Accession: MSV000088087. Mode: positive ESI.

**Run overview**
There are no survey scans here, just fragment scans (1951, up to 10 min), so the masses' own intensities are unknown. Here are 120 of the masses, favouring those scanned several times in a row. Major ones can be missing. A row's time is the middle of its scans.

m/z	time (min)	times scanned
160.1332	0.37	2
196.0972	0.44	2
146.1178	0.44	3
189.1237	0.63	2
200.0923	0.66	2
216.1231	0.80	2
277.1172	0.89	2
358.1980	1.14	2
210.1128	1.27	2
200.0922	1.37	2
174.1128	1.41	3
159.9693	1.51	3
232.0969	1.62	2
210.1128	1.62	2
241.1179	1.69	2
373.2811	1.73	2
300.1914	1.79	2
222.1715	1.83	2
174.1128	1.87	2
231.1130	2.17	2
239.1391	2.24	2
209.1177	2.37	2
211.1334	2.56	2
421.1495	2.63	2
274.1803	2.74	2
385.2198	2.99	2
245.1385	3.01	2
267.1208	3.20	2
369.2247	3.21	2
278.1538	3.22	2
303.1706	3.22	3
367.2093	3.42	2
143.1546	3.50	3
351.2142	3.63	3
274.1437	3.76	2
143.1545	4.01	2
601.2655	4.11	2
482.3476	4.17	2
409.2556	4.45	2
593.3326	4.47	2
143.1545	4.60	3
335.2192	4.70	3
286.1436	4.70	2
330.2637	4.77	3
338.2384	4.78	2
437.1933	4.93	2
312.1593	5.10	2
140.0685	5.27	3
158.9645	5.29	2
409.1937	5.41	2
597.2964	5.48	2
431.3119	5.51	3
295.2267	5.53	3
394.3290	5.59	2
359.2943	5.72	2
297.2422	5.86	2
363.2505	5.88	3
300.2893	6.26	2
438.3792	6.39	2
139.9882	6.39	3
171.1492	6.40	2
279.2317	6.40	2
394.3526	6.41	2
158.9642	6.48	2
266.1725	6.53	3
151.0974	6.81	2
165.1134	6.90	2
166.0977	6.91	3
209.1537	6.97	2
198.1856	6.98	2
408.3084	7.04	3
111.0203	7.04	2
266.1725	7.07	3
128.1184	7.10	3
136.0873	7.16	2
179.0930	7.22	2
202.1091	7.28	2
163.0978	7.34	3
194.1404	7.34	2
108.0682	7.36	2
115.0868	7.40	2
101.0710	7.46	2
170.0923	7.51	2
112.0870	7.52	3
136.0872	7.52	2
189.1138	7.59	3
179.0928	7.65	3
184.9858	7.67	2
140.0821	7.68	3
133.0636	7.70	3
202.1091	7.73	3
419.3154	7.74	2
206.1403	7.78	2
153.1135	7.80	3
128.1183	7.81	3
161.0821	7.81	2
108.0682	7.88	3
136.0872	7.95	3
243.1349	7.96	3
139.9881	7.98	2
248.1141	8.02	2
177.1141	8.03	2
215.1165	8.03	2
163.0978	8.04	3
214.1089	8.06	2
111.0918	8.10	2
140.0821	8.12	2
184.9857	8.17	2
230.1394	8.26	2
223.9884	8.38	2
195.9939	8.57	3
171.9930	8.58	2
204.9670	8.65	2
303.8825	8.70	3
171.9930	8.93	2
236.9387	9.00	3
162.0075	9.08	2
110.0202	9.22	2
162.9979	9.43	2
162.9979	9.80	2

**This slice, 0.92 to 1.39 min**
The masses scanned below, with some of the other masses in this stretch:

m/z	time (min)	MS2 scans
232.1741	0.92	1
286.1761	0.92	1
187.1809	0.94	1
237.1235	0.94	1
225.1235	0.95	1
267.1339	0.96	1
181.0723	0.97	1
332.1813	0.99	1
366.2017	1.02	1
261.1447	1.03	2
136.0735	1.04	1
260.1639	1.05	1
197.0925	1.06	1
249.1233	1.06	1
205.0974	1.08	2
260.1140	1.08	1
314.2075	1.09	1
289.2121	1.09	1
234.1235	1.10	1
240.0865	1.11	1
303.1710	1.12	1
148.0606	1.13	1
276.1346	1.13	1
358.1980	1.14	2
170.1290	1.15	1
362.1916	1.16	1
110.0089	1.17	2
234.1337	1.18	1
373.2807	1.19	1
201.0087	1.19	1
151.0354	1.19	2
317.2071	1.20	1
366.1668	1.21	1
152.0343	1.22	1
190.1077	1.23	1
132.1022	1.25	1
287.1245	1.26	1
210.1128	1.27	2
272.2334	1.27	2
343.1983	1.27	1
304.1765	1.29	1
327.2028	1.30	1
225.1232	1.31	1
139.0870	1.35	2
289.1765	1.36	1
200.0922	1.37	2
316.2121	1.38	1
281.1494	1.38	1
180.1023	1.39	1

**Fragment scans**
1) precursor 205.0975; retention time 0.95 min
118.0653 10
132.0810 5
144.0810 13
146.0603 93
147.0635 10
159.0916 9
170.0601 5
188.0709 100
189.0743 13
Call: Level 2: Tryptophan | C11H12N2O2 | [M+H]+ | NC(Cc1c[nH]c2ccccc12)C(=O)O Ambiguous: O=C(O)CNCc1c[nH]c2ccccc12 fits too.
Peak formulas, by exact mass: 118.0653 C8H8N+ loss of C3H5NO2; 132.0810 C9H10N+ loss of C2H3NO2; 144.0810 C10H10N+ loss of CH3NO2; 146.0603 C9H8NO+ loss of C2H5NO; 159.0916 C10H11N2+ loss of CH2O2; 170.0601 C11H8NO+ loss of H2O + NH3; 188.0709 C11H10NO2+ loss of NH3

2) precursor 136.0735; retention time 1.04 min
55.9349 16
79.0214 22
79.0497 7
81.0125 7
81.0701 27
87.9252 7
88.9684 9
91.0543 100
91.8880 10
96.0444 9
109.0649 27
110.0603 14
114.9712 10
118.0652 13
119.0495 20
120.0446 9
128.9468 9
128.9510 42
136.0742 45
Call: Ion formula C8H10NO+; adduct and structure open.
Peak formulas, by exact mass: 81.0701 C6H9+ loss of C2HNO; 91.0543 C7H7+ loss of CH3NO; 96.0444 C5H6NO+ loss of C3H4; 109.0649 C7H9O+ loss of HCN; 110.0603 C6H8NO+ loss of C2H2; 118.0652 C8H8N+ loss of H2O; 119.0495 C8H7O+ loss of NH3; 120.0446 C7H6NO+ loss of CH4

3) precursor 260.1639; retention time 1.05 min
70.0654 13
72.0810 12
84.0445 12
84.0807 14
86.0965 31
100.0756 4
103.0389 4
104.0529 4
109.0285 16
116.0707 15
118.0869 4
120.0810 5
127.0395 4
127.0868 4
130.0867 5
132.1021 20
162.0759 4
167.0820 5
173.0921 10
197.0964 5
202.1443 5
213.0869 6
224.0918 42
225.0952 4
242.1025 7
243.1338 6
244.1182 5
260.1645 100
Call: Small ions: 132.1021 C6H14NO2+, 130.0867 C6H12NO2+, 120.0810 C8H10N+, 118.0869 C5H12NO2+, 116.0707 C5H10NO2+, 109.0285 C6H5O2+, 100.0756 C5H10NO+, 86.0965 C5H12N+, 84.0807 C5H10N+, 84.0445 C4H6NO+, 72.0810 C4H10N+, 70.0654 C4H8N+. Possible markers: 86.0965 (leucine or isoleucine immonium), 84.0807 (lysine or pipecolate immonium), 84.0445 (glutamate or glutamine fragment). No formula scored well. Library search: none.

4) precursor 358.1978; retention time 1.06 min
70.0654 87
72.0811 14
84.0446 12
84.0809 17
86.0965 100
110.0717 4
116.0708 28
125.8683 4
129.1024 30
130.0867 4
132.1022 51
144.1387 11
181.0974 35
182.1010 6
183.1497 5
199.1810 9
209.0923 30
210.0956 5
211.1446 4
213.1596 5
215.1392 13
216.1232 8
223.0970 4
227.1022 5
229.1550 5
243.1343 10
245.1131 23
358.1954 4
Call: Likely formula C16H27N3O6 ([M+H]+, ion C16H28N3O6+).
Candidates for C16H27N3O6 [M+H]+, with the chance of each: Pro-Glu-Ile, CCC(C)C(NC(=O)C(CCC(=O)O)NC(=O)C1CCCN1)C(=O)O 12%; Glu-Ile-Pro, CCC(C)C(NC(=O)C(N)CCC(=O)O)C(=O)N1CCCC1C(=O)O 3%; other 85%
Peak formulas, by exact mass: 70.0654 C4H8N+; 72.0811 C4H10N+; 84.0446 C4H6NO+; 84.0809 C5H10N+; 86.0965 C5H12N+; 116.0708 C5H10NO2+; 129.1024 C6H13N2O+; 132.1022 C6H14NO2+; 144.1387 C8H18NO+; 181.0974 C9H13N2O2+ loss of C7H15NO4; 183.1497 C10H19N2O+ loss of C6H9NO5; 199.1810 C11H23N2O+ loss of C5H5NO5; 209.0923 C10H13N2O3+ loss of C6H15NO3; 213.1596 C11H21N2O2+ loss of C5H7NO4; 215.1392 C10H19N2O3+ loss of C6H9NO3; 216.1232 C10H18NO4+ loss of C6H10N2O2; 223.0970 C12H15O4+ loss of C4H13N3O2; 227.1022 C10H15N2O4+ loss of C6H13NO2; 229.1550 C11H21N2O3+ loss of C5H7NO3; 243.1343 C11H19N2O4+ loss of C5H9NO2; 245.1131 C10H17N2O5+ loss of C6H11NO; 358.1954 precursor

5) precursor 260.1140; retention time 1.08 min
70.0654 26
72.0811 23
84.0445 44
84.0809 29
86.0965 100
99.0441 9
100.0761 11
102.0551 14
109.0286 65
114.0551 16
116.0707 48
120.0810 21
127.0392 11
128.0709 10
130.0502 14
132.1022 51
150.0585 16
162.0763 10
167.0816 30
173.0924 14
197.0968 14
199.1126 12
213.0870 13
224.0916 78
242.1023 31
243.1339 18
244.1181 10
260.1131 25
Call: Likely formula C11H17NO6 ([M+H]+, ion C11H18NO6+). Class: Carboxylic acids and derivatives.
Peak formulas, by exact mass: 70.0654 C4H8N+ loss of C7H10O6; 72.0811 C4H10N+ loss of C7H8O6; 84.0445 C4H6NO+ loss of C7H12O5; 84.0809 C5H10N+ loss of C6H8O6; 86.0965 C5H12N+ loss of C6H6O6; 99.0441 C5H7O2+ loss of C6H11NO4; 100.0761 C5H10NO+ loss of C6H8O5; 102.0551 C4H8NO2+ loss of C7H10O4; 109.0286 C6H5O2+ loss of C5H13NO4; 114.0551 C5H8NO2+ loss of C6H10O4; 116.0707 C5H10NO2+ loss of C6H8O4; 120.0810 C8H10N+ loss of C3H8O6; 127.0392 C6H7O3+ loss of C5H11NO3; 128.0709 C6H10NO2+ loss of C5H8O4; 130.0502 C5H8NO3+ loss of C6H10O3; 132.1022 C6H14NO2+ loss of C5H4O4; 162.0763 C6H12NO4+ loss of C5H6O2; 224.0916 C11H14NO4+ loss of 2 H2O; 242.1023 C11H16NO5+ loss of H2O; 260.1131 precursor

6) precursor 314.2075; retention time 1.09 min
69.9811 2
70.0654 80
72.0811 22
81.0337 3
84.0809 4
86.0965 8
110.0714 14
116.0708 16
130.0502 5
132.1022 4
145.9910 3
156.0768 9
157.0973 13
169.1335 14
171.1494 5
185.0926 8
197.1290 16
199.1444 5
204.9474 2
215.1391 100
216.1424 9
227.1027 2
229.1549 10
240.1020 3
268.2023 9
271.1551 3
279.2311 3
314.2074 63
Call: Likely formula C15H27N3O4 ([M+H]+, ion C15H28N3O4+).
Peak formulas, by exact mass: 70.0654 C4H8N+; 72.0811 C4H10N+; 86.0965 C5H12N+; 110.0714 C5H8N3+; 116.0708 C5H10NO2+ loss of C10H18N2O2; 130.0502 C5H8NO3+ loss of C10H20N2O; 156.0768 C6H10N3O2+ loss of C9H18O2; 157.0973 C7H13N2O2+ loss of C8H15NO2; 169.1335 C9H17N2O+ loss of C6H11NO3; 171.1494 C9H19N2O+ loss of C6H9NO3; 185.0926 C8H13N2O3+ loss of C7H15NO; 197.1290 C10H17N2O2+ loss of C5H11NO2; 199.1444 C10H19N2O2+ loss of C5H9NO2; 215.1391 C10H19N2O3+ loss of C5H9NO; 229.1549 C11H21N2O3+ loss of C4H7NO; 268.2023 C14H26N3O2+ loss of CH2O2; 314.2074 precursor

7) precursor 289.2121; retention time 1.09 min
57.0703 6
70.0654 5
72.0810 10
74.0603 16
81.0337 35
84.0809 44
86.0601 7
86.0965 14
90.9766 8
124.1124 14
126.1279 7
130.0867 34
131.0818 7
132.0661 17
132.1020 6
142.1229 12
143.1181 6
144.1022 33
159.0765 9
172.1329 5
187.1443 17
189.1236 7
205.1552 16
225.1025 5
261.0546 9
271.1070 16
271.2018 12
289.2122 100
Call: Likely formula C14H28N2O4 ([M+H]+, ion C14H29N2O4+).
Peak formulas, by exact mass: 57.0703 C4H9+; 70.0654 C4H8N+; 72.0810 C4H10N+; 74.0603 C3H8NO+; 81.0337 C5H5O+; 84.0809 C5H10N+; 86.0601 C4H8NO+; 86.0965 C5H12N+; 124.1124 C8H14N+ loss of C6H15NO4; 126.1279 C8H16N+ loss of C6H13NO4; 130.0867 C6H12NO2+ loss of C8H17NO2; 131.0818 C5H11N2O2+ loss of C9H18O2; 132.0661 C5H10NO3+ loss of C9H19NO; 132.1020 C6H14NO2+ loss of C8H15NO2; 142.1229 C8H16NO+ loss of C6H13NO3; 143.1181 C7H15N2O+ loss of C7H14O3; 144.1022 C7H14NO2+ loss of C7H15NO2; 159.0765 C6H11N2O3+ loss of C8H18O; 172.1329 C9H18NO2+ loss of C5H11NO2; 187.1443 C9H19N2O2+ loss of C5H10O2; 189.1236 C8H17N2O3+ loss of C6H12O; 205.1552 C9H21N2O3+ loss of C5H8O; 271.2018 C14H27N2O3+ loss of H2O; 289.2122 precursor

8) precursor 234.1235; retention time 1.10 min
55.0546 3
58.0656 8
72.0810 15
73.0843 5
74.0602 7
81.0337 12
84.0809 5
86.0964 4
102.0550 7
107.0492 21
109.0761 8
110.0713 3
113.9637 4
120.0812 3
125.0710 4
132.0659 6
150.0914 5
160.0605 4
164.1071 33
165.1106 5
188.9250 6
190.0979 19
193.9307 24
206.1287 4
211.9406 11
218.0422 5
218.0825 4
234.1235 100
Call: Likely formula C12H15N3O2 ([M+H]+, ion C12H16N3O2+). This scan alone may not settle the call.
Candidates for C12H15N3O2 [M+H]+, with the chance of each: CC1(C)C(=O)NC(=N)N1Cc1cccc(O)c1 5%; CN1C(N)=NC(=O)C1(C)Cc1ccc(O)cc1 (in silico) 4%; CC1(CCc2ccc(O)cc2)NC(=O)NC1=N 3%; other 88%
Peak formulas, by exact mass: 55.0546 C4H7+ loss of C8H9N3O2; 58.0656 C3H8N+ loss of C9H8N2O2; 72.0810 C4H10N+ loss of C8H6N2O2; 74.0602 C3H8NO+ loss of C9H8N2O; 81.0337 C5H5O+ loss of C7H11N3O; 84.0809 C5H10N+ loss of C7H6N2O2; 86.0964 C5H12N+ loss of C7H4N2O2; 102.0550 C4H8NO2+ loss of C8H8N2; 107.0492 C7H7O+ loss of C5H9N3O; 109.0761 C6H9N2+ loss of C6H7NO2; 110.0713 C5H8N3+ loss of C7H8O2; 120.0812 C8H10N+ loss of C4H6N2O2; 125.0710 C6H9N2O+ loss of C6H7NO; 150.0914 C9H12NO+ loss of C3H4N2O; 164.1071 C10H14NO+ loss of C2H2N2O; 190.0979 C10H12N3O+ loss of C2H4O; 206.1287 C11H16N3O+ loss of CO; 234.1235 precursor

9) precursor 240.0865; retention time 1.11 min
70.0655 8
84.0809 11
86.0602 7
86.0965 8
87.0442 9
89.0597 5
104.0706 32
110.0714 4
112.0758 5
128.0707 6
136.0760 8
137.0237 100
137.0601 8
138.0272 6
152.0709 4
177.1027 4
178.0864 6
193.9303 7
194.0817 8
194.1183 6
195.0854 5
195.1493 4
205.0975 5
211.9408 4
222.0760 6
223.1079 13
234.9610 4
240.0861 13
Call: Likely formula C11H13NO5 ([M+H]+, ion C11H14NO5+).
Candidates for C11H13NO5 [M+H]+, with the chance of each: 4-[(2,3-dihydroxybenzoyl)amino]butanoic acid, O=C(O)CCCNC(=O)c1cccc(O)c1O 18%; 4-[(2,4-dihydroxybenzoyl)amino]butanoic acid, O=C(O)CCCNC(=O)c1ccc(O)cc1O (in silico) 6%; 4-[(2,5-dihydroxybenzoyl)amino]butanoic acid, O=C(O)CCCNC(=O)c1cc(O)ccc1O 4%; other 72%
Peak formulas, by exact mass: 70.0655 C4H8N+ loss of C7H6O5; 84.0809 C5H10N+ loss of C6H4O5; 86.0602 C4H8NO+ loss of C7H6O4; 87.0442 C4H7O2+ loss of C7H7NO3; 89.0597 C4H9O2+ loss of C7H5NO3; 104.0706 C4H10NO2+ loss of C7H4O3; 112.0758 C6H10NO+ loss of C5H4O4; 128.0707 C6H10NO2+ loss of C5H4O3; 136.0760 C8H10NO+ loss of C3H4O4; 137.0237 C7H5O3+ loss of C4H9NO2; 137.0601 C8H9O2+ loss of C3H5NO3; 152.0709 C8H10NO2+ loss of C3H4O3; 178.0864 C10H12NO2+ loss of CH2O3; 194.0817 C10H12NO3+ loss of CH2O2; 222.0760 C11H12NO4+ loss of H2O; 240.0861 precursor

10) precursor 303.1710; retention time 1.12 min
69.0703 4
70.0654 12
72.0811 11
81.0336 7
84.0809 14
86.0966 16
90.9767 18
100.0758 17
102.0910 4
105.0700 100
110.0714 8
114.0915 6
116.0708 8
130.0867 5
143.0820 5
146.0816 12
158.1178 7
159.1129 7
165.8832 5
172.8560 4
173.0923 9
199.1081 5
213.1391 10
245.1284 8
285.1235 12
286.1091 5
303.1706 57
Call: Ion formula probably C17H23N2O3+.
Peak formulas, by exact mass: 70.0654 C4H8N+; 72.0811 C4H10N+; 81.0336 C5H5O+; 84.0809 C5H10N+; 86.0966 C5H12N+; 100.0758 C5H10NO+; 102.0910 C5H12NO+; 105.0700 C8H9+ loss of C9H14N2O3; 114.0915 C6H12NO+ loss of C11H11NO2; 116.0708 C5H10NO2+ loss of C12H13NO; 130.0867 C6H12NO2+ loss of C11H11NO; 143.0820 C6H11N2O2+ loss of C11H12O; 146.0816 C6H12NO3+ loss of C11H11N; 158.1178 C8H16NO2+ loss of C9H7NO; 159.1129 C7H15N2O2+ loss of C10H8O; 173.0923 C7H13N2O3+ loss of C10H10; 199.1081 C9H15N2O3+ loss of C8H8; 213.1391 C14H17N2+ loss of C3H6O3; 245.1284 C14H17N2O2+ loss of C3H6O; 303.1706 precursor

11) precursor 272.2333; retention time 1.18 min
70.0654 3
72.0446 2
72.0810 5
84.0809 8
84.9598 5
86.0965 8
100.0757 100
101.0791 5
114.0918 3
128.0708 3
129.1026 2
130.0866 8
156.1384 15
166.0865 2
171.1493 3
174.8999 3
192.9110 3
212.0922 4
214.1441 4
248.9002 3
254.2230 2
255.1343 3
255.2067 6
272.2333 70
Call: Likely formula C14H29N3O2 ([M+H]+, ion C14H30N3O2+).
Peak formulas, by exact mass: 72.0810 C4H10N+; 84.0809 C5H10N+ loss of C9H20N2O2; 86.0965 C5H12N+ loss of C9H18N2O2; 100.0757 C5H10NO+ loss of C9H20N2O; 130.0866 C6H12NO2+ loss of C8H18N2; 156.1384 C9H18NO+ loss of C5H12N2O; 255.2067 C14H27N2O2+ loss of NH3; 272.2333 precursor

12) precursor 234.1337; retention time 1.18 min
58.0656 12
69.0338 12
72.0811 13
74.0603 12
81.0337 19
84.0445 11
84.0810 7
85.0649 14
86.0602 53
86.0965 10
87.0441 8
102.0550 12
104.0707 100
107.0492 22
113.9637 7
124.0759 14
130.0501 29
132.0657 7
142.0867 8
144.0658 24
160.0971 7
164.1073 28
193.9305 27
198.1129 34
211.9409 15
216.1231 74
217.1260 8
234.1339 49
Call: [M+H]+ of C10H19NO5; a weak lead is Hopantenic acid, CC(C)(CO)C(O)C(=O)NCCCC(=O)O or something close to it.
Candidates for C10H19NO5 [M+H]+, with the chance of each: Hopantenic acid, CC(C)(CO)C(O)C(=O)NCCCC(=O)O 33%; CC(CNC(=O)C(O)C(C)(C)CO)C(=O)O 29%; CC(CC(=O)O)NC(=O)C(O)C(C)(C)CO 3%; other 35%
Peak formulas, by exact mass: 58.0656 C3H8N+ loss of C7H12O5; 69.0338 C4H5O+ loss of C6H15NO4; 72.0811 C4H10N+ loss of C6H10O5; 74.0603 C3H8NO+ loss of C7H12O4; 81.0337 C5H5O+; 84.0445 C4H6NO+ loss of C6H14O4; 84.0810 C5H10N+ loss of C5H10O5; 85.0649 C5H9O+ loss of C5H11NO4; 86.0602 C4H8NO+ loss of C6H12O4; 86.0965 C5H12N+ loss of C5H8O5; 87.0441 C4H7O2+ loss of C6H13NO3; 102.0550 C4H8NO2+ loss of C6H12O3; 104.0707 C4H10NO2+ loss of C6H10O3; 107.0492 C7H7O+; 124.0759 C7H10NO+; 130.0501 C5H8NO3+ loss of C5H12O2; 132.0657 C5H10NO3+ loss of C5H10O2; 142.0867 C7H12NO2+ loss of C3H8O3; 144.0658 C6H10NO3+ loss of C4H10O2; 160.0971 C7H14NO3+ loss of C3H6O2; 198.1129 C10H16NO3+ loss of 2 H2O; 216.1231 C10H18NO4+ loss of H2O; 234.1339 precursor

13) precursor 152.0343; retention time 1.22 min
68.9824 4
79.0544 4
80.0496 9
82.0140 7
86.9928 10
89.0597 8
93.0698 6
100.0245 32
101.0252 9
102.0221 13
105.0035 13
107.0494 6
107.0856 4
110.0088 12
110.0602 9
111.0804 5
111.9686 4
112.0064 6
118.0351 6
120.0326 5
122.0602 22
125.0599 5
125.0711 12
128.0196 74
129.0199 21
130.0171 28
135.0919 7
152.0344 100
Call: Small ions: 89.0597 C4H9O2+, 80.0496 C5H6N+. No formula scored well. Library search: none.

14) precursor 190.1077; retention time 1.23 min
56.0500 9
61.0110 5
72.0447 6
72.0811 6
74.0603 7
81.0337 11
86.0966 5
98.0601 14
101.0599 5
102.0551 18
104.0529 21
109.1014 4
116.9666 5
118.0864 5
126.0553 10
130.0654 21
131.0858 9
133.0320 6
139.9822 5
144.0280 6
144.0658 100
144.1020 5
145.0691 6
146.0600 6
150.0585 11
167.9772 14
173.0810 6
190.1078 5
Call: Ion formula probably C8H16NO4+.
Peak formulas, by exact mass: 56.0500 C3H6N+ loss of C5H10O4; 72.0447 C3H6NO+ loss of C5H10O3; 72.0811 C4H10N+ loss of C4H6O4; 74.0603 C3H8NO+ loss of C5H8O3; 81.0337 C5H5O+; 86.0966 C5H12N+ loss of C3H4O4; 98.0601 C5H8NO+ loss of C3H8O3; 101.0599 C5H9O2+ loss of C3H7NO2; 102.0551 C4H8NO2+ loss of C4H8O2; 118.0864 C5H12NO2+ loss of C3H4O2; 126.0553 C6H8NO2+; 144.0658 C6H10NO3+ loss of C2H6O; 144.1020 C7H14NO2+ loss of CH2O2; 173.0810 C8H13O4+ loss of NH3; 190.1078 precursor

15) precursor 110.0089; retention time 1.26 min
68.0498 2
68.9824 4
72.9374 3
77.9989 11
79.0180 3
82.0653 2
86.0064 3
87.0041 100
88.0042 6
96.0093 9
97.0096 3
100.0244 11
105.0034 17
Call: Likely magnesium adduct ion: MgC3H4NO2+.

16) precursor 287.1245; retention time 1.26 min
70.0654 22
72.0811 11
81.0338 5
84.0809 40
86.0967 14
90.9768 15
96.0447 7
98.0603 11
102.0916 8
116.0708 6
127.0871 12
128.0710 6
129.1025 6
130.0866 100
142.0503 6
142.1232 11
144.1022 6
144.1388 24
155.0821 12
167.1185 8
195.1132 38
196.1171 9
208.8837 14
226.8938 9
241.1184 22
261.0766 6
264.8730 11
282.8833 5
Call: Ion formula probably C12H19N2O6+.
Peak formulas, by exact mass: 70.0654 C4H8N+; 72.0811 C4H10N+; 81.0338 C5H5O+; 84.0809 C5H10N+; 86.0967 C5H12N+; 96.0447 C5H6NO+ loss of C7H13NO5; 98.0603 C5H8NO+ loss of C7H11NO5; 102.0916 C5H12NO+ loss of C7H7NO5; 116.0708 C5H10NO2+ loss of C7H9NO4; 127.0871 C6H11N2O+ loss of C6H8O5; 128.0710 C6H10NO2+ loss of C6H9NO4; 129.1025 C6H13N2O+ loss of C6H6O5; 130.0866 C6H12NO2+ loss of C6H7NO4; 142.0503 C6H8NO3+ loss of C6H11NO3; 142.1232 C8H16NO+ loss of C4H3NO5; 144.1022 C7H14NO2+ loss of C5H5NO4; 155.0821 C7H11N2O2+ loss of C5H8O4; 167.1185 C9H15N2O+ loss of C3H4O5; 195.1132 C10H15N2O2+ loss of C2H4O4; 241.1184 C11H17N2O4+ loss of CH2O2

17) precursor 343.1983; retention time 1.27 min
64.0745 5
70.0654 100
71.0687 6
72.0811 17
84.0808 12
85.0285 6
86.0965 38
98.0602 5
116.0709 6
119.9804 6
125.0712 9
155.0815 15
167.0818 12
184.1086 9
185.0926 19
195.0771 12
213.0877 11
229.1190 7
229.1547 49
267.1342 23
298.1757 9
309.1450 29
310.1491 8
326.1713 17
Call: Likely formula C15H26N4O5 ([M+H]+, ion C15H27N4O5+).
Peak formulas, by exact mass: 70.0654 C4H8N+; 72.0811 C4H10N+; 84.0808 C5H10N+; 85.0285 C4H5O2+; 86.0965 C5H12N+; 98.0602 C5H8NO+; 116.0709 C5H10NO2+; 125.0712 C6H9N2O+; 155.0815 C7H11N2O2+ loss of C8H16N2O3; 167.0818 C8H11N2O2+ loss of C7H16N2O3; 184.1086 C8H14N3O2+ loss of C7H13NO3; 185.0926 C8H13N2O3+ loss of C7H14N2O2; 195.0771 C9H11N2O3+ loss of C6H16N2O2; 213.0877 C9H13N2O4+ loss of C6H14N2O; 229.1190 C10H17N2O4+ loss of C5H10N2O; 229.1547 C11H21N2O3+ loss of C4H6N2O2; 267.1342 C13H19N2O4+ loss of C2H8N2O; 298.1757 C14H24N3O4+ loss of CH3NO; 326.1713 C15H24N3O5+ loss of NH3

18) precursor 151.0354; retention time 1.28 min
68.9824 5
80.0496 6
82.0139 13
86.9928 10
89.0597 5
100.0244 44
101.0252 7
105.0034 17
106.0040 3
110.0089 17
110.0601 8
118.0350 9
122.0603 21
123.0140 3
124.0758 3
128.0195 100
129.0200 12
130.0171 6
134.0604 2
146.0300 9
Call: Likely magnesium adduct ion: MgC5H7N2O2+.

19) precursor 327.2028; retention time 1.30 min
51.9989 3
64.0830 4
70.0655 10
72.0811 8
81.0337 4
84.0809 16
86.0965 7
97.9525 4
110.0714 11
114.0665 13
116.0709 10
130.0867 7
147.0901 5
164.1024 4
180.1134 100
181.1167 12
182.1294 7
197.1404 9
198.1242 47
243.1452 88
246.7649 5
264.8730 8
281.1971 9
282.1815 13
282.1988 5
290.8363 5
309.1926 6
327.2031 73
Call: Ion formula probably C15H27N4O4+.
Peak formulas, by exact mass: 70.0655 C4H8N+; 72.0811 C4H10N+; 81.0337 C5H5O+; 84.0809 C5H10N+; 86.0965 C5H12N+; 110.0714 C5H8N3+; 114.0665 C4H8N3O+; 116.0709 C5H10NO2+; 130.0867 C6H12NO2+ loss of C9H15N3O2; 164.1024 C5H14N3O3+ loss of C10H13NO; 180.1134 C9H14N3O+ loss of C6H13NO3; 182.1294 C9H16N3O+ loss of C6H11NO3; 197.1404 C9H17N4O+ loss of C6H10O3; 198.1242 C9H16N3O2+ loss of C6H11NO2; 243.1452 C10H19N4O3+ loss of C5H8O; 281.1971 C14H25N4O2+ loss of CH2O2; 282.1815 C14H24N3O3+ loss of CH3NO; 309.1926 C15H25N4O3+ loss of H2O; 327.2031 precursor

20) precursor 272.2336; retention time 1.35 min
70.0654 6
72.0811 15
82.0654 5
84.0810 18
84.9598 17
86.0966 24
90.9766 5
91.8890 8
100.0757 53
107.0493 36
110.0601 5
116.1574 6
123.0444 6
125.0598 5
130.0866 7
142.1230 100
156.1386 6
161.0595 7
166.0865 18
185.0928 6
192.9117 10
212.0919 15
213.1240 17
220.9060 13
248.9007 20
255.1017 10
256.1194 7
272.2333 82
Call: Ion formula probably C14H30N3O2+.
Candidates for C14H29N3O2 [M+H]+, with the chance of each: 2-amino-3-methyl-N-(4-morpholin-4-ylbutyl)pentanamide, CCC(C)C(N)C(=O)NCCCCN1CCOCC1 39%; other 61%
Peak formulas, by exact mass: 70.0654 C4H8N+; 72.0811 C4H10N+; 82.0654 C5H8N+ loss of C9H22N2O2; 84.0810 C5H10N+ loss of C9H20N2O2; 86.0966 C5H12N+ loss of C9H18N2O2; 100.0757 C5H10NO+ loss of C9H20N2O; 107.0493 C7H7O+; 110.0601 C6H8NO+; 123.0444 C7H7O2+; 125.0598 C7H9O2+; 130.0866 C6H12NO2+ loss of C8H18N2; 142.1230 C8H16NO+ loss of C6H14N2O; 156.1386 C9H18NO+ loss of C5H12N2O; 272.2333 precursor

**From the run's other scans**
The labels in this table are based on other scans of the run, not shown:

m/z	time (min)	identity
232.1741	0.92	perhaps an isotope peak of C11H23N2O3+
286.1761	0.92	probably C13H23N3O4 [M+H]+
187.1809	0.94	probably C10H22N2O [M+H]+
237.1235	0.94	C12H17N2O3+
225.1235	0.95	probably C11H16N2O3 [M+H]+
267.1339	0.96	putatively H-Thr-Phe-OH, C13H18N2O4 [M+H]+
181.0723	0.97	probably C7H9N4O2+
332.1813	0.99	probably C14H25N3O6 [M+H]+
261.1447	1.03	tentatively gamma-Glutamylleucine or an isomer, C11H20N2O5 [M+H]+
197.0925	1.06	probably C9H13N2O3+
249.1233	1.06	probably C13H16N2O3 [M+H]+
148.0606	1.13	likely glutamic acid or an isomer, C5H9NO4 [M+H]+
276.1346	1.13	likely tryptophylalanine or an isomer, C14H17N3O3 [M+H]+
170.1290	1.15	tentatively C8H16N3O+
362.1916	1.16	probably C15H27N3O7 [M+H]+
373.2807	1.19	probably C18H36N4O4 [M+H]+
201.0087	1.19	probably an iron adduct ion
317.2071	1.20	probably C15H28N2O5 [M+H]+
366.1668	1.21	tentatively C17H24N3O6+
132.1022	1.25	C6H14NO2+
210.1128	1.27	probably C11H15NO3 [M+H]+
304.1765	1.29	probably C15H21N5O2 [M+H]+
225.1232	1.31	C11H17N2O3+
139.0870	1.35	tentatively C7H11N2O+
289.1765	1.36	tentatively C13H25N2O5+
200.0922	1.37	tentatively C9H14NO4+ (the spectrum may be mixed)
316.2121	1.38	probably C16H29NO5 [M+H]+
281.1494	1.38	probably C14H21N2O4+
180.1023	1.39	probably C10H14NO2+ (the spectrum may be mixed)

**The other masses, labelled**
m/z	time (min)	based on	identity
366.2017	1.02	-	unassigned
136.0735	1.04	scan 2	C8H10NO+
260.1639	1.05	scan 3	unassigned
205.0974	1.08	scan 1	putatively Tryptophan or an isomer, C11H12N2O2 [M+H]+
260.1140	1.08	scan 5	probably C11H17NO6 [M+H]+
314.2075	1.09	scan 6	probably C15H27N3O4 [M+H]+
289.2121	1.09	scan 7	probably C14H28N2O4 [M+H]+
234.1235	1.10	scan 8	probably C12H15N3O2 [M+H]+
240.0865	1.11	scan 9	probably C11H13NO5 [M+H]+
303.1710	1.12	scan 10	tentatively C17H23N2O3+
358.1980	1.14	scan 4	probably C16H27N3O6 [M+H]+
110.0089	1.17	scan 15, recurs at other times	probably a magnesium adduct ion (perhaps background, or a peak's tail)
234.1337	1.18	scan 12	tentatively Hopantenic acid or an isomer, C10H19NO5 [M+H]+
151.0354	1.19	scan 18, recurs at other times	probably a magnesium adduct ion (perhaps background, or a peak's tail)
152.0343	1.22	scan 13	unassigned
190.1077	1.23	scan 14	tentatively C8H16NO4+
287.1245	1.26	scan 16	tentatively C12H19N2O6+
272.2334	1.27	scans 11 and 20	probably C14H29N3O2 [M+H]+
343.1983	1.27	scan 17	probably C15H26N4O5 [M+H]+
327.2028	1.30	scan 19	tentatively C15H27N4O4+